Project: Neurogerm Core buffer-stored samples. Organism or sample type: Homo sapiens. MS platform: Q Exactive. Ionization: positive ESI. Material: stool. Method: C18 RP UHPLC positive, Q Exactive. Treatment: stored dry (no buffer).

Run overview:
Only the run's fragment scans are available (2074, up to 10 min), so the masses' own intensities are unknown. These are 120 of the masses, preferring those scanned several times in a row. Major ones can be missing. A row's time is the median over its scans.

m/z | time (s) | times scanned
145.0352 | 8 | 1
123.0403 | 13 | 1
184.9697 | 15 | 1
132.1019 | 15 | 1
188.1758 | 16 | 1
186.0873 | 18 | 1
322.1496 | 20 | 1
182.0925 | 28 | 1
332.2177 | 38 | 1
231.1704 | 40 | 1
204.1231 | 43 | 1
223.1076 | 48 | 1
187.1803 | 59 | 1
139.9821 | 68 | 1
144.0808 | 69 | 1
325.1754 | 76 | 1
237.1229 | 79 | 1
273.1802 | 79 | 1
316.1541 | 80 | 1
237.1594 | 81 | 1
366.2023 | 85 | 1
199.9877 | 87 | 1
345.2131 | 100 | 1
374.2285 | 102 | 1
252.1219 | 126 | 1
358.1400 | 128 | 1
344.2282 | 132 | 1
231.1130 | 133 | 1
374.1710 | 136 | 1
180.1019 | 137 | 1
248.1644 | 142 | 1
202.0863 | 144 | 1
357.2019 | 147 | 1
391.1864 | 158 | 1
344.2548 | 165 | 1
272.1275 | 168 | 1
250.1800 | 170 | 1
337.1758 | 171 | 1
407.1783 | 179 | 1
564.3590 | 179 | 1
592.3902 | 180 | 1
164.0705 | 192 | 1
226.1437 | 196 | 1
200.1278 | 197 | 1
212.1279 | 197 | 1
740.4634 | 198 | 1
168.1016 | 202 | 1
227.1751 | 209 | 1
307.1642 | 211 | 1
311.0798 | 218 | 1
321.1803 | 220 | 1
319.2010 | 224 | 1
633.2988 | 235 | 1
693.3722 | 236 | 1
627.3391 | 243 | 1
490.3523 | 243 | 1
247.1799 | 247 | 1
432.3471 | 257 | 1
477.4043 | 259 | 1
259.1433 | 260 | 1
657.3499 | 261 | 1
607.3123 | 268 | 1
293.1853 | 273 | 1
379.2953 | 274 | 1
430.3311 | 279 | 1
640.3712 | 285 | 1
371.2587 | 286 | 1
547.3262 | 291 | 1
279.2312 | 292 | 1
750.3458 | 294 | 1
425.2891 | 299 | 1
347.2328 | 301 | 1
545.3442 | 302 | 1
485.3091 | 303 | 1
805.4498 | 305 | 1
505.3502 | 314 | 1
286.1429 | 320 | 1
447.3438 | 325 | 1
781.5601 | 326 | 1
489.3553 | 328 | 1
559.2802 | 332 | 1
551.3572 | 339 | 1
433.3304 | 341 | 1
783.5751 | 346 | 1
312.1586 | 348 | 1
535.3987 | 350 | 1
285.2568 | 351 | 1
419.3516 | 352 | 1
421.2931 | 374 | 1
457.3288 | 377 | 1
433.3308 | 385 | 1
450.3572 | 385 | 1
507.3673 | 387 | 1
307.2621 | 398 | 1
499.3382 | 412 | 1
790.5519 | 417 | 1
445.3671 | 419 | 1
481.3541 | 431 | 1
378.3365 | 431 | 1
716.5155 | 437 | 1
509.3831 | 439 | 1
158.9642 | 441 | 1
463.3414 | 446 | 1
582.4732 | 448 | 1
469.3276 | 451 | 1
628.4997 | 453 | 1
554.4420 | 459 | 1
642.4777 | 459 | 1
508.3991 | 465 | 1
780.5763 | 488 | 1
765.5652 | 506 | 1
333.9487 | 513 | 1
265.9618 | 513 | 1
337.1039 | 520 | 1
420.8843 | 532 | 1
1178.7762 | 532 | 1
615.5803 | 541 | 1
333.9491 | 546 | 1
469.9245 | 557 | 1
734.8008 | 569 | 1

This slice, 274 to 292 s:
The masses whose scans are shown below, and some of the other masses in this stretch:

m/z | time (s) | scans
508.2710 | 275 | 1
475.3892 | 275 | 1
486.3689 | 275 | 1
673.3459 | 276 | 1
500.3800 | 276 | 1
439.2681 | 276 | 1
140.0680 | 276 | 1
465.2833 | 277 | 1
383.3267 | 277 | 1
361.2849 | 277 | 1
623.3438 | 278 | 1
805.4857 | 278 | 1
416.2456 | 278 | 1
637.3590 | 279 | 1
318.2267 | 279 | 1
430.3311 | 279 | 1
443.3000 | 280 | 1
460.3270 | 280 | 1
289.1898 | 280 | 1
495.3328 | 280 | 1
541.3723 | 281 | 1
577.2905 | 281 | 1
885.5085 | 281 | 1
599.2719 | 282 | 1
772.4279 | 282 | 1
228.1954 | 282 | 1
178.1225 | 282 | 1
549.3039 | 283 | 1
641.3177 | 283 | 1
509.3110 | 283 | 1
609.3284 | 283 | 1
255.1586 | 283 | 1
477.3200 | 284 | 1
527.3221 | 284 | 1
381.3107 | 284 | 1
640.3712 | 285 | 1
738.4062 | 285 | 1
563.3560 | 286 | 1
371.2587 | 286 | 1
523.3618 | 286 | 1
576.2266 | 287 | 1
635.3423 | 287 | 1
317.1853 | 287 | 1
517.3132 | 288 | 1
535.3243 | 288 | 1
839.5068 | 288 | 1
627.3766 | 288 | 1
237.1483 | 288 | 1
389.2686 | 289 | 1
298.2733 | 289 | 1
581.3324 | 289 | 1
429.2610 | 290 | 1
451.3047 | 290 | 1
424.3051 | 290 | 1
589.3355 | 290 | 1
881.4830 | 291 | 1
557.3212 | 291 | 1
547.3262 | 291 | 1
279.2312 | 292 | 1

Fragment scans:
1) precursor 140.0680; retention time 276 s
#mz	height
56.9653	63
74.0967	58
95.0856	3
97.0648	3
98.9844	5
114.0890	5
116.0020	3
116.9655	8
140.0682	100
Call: Unassigned.

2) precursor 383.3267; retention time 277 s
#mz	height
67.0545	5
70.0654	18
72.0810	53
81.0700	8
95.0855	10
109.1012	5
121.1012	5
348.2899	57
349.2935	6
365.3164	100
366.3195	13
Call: Ion C22H43N2O3+, likely [M+H]+ of C22H42N2O3; structure open. Estimated probability 0.98.

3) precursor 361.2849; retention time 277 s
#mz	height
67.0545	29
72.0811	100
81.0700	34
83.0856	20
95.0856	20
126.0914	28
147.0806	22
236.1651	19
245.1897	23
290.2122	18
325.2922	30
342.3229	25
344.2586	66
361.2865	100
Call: Assigned product ions: 344.2586 C22H34NO2+, 72.0811 C4H10N+. Ion formula C22H37N2O2+; adduct and structure open. Estimated probability 0.99.

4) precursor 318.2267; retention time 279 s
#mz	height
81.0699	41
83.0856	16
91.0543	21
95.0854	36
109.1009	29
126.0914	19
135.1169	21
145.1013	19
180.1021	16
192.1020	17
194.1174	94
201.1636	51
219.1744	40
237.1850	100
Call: Ion C16H32NO5+, likely [M+NH4]+ of C16H28O5; structure open. Estimated probability 0.93.

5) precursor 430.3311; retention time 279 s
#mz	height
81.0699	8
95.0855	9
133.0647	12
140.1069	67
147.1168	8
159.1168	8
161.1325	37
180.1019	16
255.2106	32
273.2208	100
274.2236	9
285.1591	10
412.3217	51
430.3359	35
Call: Fragment formulas: 412.3217 C27H42NO2+, 273.2208 C19H29O+, 255.2106 C19H27+, 180.1019 C10H14NO2+, 161.1325 C12H17+, 140.1069 C8H14NO+. Ion formula C27H44NO3+; adduct and structure open. Estimated probability 1.00.

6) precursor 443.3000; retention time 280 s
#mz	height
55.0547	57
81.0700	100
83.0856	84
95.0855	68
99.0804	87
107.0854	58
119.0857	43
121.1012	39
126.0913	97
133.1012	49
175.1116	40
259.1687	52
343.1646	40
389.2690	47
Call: Precursor loses 3 H2O to 389.2690. Ion formula probably C24H43O7+. Estimated probability 0.56.

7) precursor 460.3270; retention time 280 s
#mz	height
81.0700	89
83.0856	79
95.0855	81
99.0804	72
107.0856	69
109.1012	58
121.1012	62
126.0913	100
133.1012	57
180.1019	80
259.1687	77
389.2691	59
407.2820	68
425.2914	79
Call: Ion formula C24H46NO7+; adduct and structure open. Estimated probability 0.99.

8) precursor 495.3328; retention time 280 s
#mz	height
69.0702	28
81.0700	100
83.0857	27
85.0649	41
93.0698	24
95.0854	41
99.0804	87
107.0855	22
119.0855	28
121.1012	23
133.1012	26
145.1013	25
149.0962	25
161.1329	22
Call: Ion formula C28H47O7+; adduct and structure open. Estimated probability 0.99.
Chance of each structure for C28H46O7 [M+H]+:
  Pladienolide A, CCC(O)C(C)C1OC1CC(C)C=CC=C(C)C1OC(=O)CC(O)CCC(C)(O)C(O)C=CC1C (10%)
  CCC(O)C(C)C1OC1CC(C)C=CC=CC1OC(=O)C(C)C(O)CCC(C)(O)C(O)C=CC1C (7%)
  CCC(O)C(C)C1OC1CC(C)(O)C=CC=C(C)C1OC(=O)CC(O)CCC(C)(O)CC=CC1C (4%)
  CCC(O)C(C)C1OC1CC(C)C=CC=C(C)C1OC(=O)CC(O)CCC(C)(O)CCC(=O)C1C (3%)
  none of these (76%)

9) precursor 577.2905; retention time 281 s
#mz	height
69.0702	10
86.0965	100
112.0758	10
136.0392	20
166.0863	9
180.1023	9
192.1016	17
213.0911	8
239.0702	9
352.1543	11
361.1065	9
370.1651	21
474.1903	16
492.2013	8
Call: Assigned product ions: 474.1903 C28H28NO6+, 370.1651 C21H24NO5+, 352.1543 C21H22NO4+, 192.1016 C11H14NO2+, 136.0392 C7H6NO2+, 86.0965 C5H12N+. Ion C33H41N2O7+, likely [M+H]+ of C33H40N2O7; structure open. Estimated probability 0.75.

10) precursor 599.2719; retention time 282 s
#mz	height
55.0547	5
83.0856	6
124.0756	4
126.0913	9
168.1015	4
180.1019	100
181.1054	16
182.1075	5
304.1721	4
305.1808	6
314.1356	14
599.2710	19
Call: Elutes with scan 9, and the two masses fit one molecule, C33H40N2O7, as [M+H]+ there and [M+Na]+ here. That would make the ion C33H40N2NaO7+.

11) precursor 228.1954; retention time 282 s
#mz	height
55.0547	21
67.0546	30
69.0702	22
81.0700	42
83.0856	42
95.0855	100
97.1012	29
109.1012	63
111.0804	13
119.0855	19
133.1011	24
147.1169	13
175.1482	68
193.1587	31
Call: Assigned ions: 175.1482 C13H19+, 95.0855 C7H11+. Ion formula C13H26NO2+; adduct and structure open. Estimated probability 1.00. Likely class: Fatty Acyls.

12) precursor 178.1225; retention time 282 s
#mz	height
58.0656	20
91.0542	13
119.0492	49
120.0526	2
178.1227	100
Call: Ion formula C11H16NO+; adduct and structure open. Estimated probability 1.00.
Chance of each structure for C11H16NO [M]+:
  (3-formylphenyl)methyl-trimethylazanium, C[N+](C)(C)Cc1cccc(C=O)c1 (34%)
  (2-formylphenyl)methyl-trimethylazanium, C[N+](C)(C)Cc1ccccc1C=O (27%)
  trimethyl(phenacyl)azanium, C[N+](C)(C)CC(=O)c1ccccc1 (16%)
  (4-formylphenyl)methyl-trimethylazanium, C[N+](C)(C)Cc1ccc(C=O)cc1 (4%)
  none of these (19%)

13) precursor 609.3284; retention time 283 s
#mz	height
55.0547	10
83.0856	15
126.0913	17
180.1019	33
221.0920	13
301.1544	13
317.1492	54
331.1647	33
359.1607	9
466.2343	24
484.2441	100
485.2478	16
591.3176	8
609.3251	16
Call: Assigned ions: 484.2441 C26H34N3O6+, 466.2343 C26H32N3O5+, 331.1647 C18H23N2O4+, 317.1492 C17H21N2O4+, 180.1019 C10H14NO2+, 126.0913 C7H12NO+. Ion C33H45N4O7+, likely [M+H]+ of C33H44N4O7; structure open. Estimated probability 0.94.

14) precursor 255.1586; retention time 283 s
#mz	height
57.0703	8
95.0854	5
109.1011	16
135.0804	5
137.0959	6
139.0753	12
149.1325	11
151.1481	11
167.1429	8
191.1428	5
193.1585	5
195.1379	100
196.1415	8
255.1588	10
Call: Fragment formulas: 195.1379 C12H19O2+, 149.1325 C11H17+, 139.0753 C8H11O2+, 109.1011 C8H13+. Ion formula C14H23O4+; adduct and structure open. Estimated probability 0.99.

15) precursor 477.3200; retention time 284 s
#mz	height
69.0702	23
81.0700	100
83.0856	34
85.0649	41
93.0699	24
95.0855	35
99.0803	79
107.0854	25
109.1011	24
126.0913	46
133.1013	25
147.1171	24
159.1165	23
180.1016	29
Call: Ion formula C28H45O6+; adduct and structure open. Estimated probability 1.00. Likely class: Prenol lipids.

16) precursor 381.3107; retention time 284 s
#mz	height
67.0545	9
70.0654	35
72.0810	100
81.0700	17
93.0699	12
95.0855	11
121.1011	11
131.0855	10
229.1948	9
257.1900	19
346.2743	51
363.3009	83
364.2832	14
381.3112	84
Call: Ion C22H41N2O3+, likely [M+H]+ of C22H40N2O3; structure open. Estimated probability 0.88.
Chance of each structure for C22H40N2O3 [M+H]+:
  CCCCCC(O)C=CC1CCC(=O)C1CCCCC(=O)NCCCCN (in silico) (10%)
  none of these (90%)

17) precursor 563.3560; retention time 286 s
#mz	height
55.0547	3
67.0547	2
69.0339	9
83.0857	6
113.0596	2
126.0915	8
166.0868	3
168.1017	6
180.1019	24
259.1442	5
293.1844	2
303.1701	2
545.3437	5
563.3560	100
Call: Fragments with one fitting formula: 166.0868 C9H12NO2+, 126.0915 C7H12NO+, 83.0857 C6H11+, 69.0339 C4H5O+, 55.0547 C4H7+.

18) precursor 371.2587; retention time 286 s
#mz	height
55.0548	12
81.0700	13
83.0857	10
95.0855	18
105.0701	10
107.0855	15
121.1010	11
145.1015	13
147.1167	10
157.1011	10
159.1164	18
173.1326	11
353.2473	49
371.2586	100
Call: Fragment formulas: 353.2473 C24H33O2+, 159.1164 C12H15+, 107.0855 C8H11+, 95.0855 C7H11+. Ion formula C24H35O3+; adduct and structure open. May be an in-source fragment. Estimated probability 1.00.

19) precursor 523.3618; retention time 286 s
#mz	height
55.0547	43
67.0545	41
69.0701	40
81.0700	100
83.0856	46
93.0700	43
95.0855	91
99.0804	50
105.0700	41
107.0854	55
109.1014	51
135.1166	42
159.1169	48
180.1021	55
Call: Fragments with one fitting formula: 159.1169 C12H15+, 109.1014 C8H13+, 107.0854 C8H11+, 95.0855 C7H11+, 81.0700 C6H9+.

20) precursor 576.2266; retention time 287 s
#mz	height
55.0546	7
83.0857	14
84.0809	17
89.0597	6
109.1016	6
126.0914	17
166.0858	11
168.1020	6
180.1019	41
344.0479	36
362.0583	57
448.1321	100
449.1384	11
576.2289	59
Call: Fragments with one fitting formula: 126.0914 C7H12NO+, 89.0597 C4H9O2+, 84.0809 C5H10N+, 83.0857 C6H11+, 55.0546 C4H7+.

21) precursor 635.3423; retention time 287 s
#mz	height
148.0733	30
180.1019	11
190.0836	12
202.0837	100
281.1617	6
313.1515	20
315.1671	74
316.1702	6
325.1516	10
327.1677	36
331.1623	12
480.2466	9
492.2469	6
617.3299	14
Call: Ion formula probably C33H48N4NaO7+. Estimated probability 0.69.

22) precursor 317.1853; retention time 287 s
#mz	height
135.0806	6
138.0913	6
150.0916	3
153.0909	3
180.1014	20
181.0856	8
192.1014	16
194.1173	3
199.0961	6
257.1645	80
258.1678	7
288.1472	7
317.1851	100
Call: Ion C18H25N2O3+, likely [M+H]+ of C18H24N2O3; structure open. Estimated probability 0.94.

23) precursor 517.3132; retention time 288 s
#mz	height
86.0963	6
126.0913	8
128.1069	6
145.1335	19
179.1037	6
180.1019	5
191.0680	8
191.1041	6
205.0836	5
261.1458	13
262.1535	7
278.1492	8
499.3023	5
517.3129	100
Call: Precursor loses H2O to 499.3023. Fragments with one fitting formula: 126.0913 C7H12NO+, 86.0963 C5H12N+.

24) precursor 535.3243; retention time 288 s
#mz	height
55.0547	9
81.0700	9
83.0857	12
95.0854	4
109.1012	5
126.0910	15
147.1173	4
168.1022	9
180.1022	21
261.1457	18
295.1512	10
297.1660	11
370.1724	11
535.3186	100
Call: Fragments with one fitting formula: 147.1173 C11H15+, 109.1012 C8H13+, 83.0857 C6H11+, 81.0700 C6H9+, 55.0547 C4H7+.

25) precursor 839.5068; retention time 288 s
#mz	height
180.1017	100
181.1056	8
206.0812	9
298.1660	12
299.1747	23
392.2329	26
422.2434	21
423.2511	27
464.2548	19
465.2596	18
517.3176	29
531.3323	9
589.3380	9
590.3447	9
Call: Unknown.

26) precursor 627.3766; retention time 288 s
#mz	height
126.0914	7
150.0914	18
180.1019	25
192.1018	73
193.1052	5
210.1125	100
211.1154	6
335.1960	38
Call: Fragments with one fitting formula: 150.0914 C9H12NO+, 126.0914 C7H12NO+.

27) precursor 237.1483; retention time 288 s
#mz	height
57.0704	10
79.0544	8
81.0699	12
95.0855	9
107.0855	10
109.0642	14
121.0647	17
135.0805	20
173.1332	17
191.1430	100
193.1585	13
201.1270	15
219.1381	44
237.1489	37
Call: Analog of Quadrone (CC1(C)CC23C4COC(=O)C2CCC1C3CC4=O); mass difference -12.0000, -C. So [M+H]+ of C14H20O3. Treat the relationship as a lead only.

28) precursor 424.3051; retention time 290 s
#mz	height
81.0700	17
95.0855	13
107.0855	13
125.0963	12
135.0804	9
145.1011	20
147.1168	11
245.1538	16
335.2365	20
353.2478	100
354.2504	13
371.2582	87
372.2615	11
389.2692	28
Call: Precursor loses H2O + NH3 to 389.2692. Fragments: 389.2692 C24H37O4+, 371.2582 C24H35O3+, 353.2478 C24H33O2+, 145.1011 C11H13+. Likely CC(CCC(=O)O)C1CCC2C3C(=O)C(O)C4CC(O)CCC4(C)C3CCC12C or a close isomer (C24H38O5, [M+NH4]+). Estimated probability 0.71.
Chance of each structure for C24H38O5 [M+NH4]+:
  CC(CCC(=O)O)C1CCC2C3C(=O)C(O)C4CC(O)CCC4(C)C3CCC12C (11%)
  none of these (89%)

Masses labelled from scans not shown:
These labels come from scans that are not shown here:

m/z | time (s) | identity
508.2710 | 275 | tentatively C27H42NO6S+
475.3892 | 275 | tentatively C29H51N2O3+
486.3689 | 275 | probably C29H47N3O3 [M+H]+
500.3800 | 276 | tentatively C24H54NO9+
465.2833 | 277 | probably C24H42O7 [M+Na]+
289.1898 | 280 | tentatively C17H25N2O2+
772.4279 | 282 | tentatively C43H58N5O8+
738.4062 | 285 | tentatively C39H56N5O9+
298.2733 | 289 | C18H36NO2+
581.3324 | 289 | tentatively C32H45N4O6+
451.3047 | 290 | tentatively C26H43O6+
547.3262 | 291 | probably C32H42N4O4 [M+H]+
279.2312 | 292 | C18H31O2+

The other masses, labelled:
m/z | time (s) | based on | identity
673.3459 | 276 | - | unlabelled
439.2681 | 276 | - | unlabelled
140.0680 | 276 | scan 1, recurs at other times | unlabelled (perhaps background, or a peak's tail)
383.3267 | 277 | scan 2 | probably C22H42N2O3 [M+H]+
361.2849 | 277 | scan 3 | C22H37N2O2+
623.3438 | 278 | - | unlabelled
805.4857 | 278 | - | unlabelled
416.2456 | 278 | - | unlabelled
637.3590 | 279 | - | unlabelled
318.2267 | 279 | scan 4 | probably C16H28O5 [M+NH4]+
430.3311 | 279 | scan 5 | C27H44NO3+
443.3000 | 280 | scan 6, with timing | probably [M+H]+ of the molecule that gives 465.2833 (C24H42O7)
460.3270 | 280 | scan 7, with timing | probably [M+NH4]+ of the molecule that gives 465.2833 (C24H42O7)
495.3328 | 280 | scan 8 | C28H47O7+
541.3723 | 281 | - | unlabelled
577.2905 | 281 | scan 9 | probably C33H40N2O7 [M+H]+
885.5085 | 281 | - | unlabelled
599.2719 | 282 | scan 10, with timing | probably [M+Na]+ of the molecule that gives 577.2905 (C33H40N2O7)
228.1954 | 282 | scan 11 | C13H26NO2+
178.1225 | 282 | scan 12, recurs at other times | C11H16NO+ (perhaps background, or a peak's tail)
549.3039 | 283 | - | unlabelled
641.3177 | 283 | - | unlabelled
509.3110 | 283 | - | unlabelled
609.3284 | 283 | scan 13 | probably C33H44N4O7 [M+H]+
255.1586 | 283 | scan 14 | C14H23O4+
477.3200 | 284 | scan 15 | C28H45O6+
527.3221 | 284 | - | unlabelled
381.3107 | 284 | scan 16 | probably C22H40N2O3 [M+H]+
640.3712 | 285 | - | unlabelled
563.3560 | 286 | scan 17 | unlabelled
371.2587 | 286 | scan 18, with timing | probably [M+H-2H2O]+ of the molecule that gives 424.3051 (C24H38O5)
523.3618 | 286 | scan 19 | unlabelled
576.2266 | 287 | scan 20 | unlabelled
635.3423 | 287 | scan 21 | tentatively C33H48N4NaO7+
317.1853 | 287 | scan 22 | probably C18H24N2O3 [M+H]+
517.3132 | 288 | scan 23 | unlabelled
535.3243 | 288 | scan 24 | unlabelled
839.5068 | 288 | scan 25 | unlabelled
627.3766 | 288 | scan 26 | unlabelled
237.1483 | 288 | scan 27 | probably C14H20O3 [M+H]+
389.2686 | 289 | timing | probably [M+H-H2O]+ of the molecule that gives 424.3051 (C24H38O5)
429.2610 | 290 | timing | probably [M+Na]+ of the molecule that gives 424.3051 (C24H38O5)
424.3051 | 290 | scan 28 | likely CC(CCC(=O)O)C1CCC2C3C(=O)C(O)C4CC(O)CCC4(C)C3CCC12C or an isomer, C24H38O5 [M+NH4]+
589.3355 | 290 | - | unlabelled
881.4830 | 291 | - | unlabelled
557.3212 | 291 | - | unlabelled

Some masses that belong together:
- At 277 s, 3 masses probably come from one molecule, C24H42O7: 465.2833 [M+Na]+, 443.3000 [M+H]+ and 460.3270 [M+NH4]+.
- At 281 s, 2 masses probably come from one molecule, C33H40N2O7: 577.2905 [M+H]+ and 599.2719 [M+Na]+.
- At 290 s, 4 masses probably come from one molecule, likely CC(CCC(=O)O)C1CCC2C3C(=O)C(O)C4CC(O)CCC4(C)C3CCC12C or an isomer (C24H38O5): 424.3051 [M+NH4]+, 429.2610 [M+Na]+, 389.2686 [M+H-H2O]+ and 371.2587 [M+H-2H2O]+.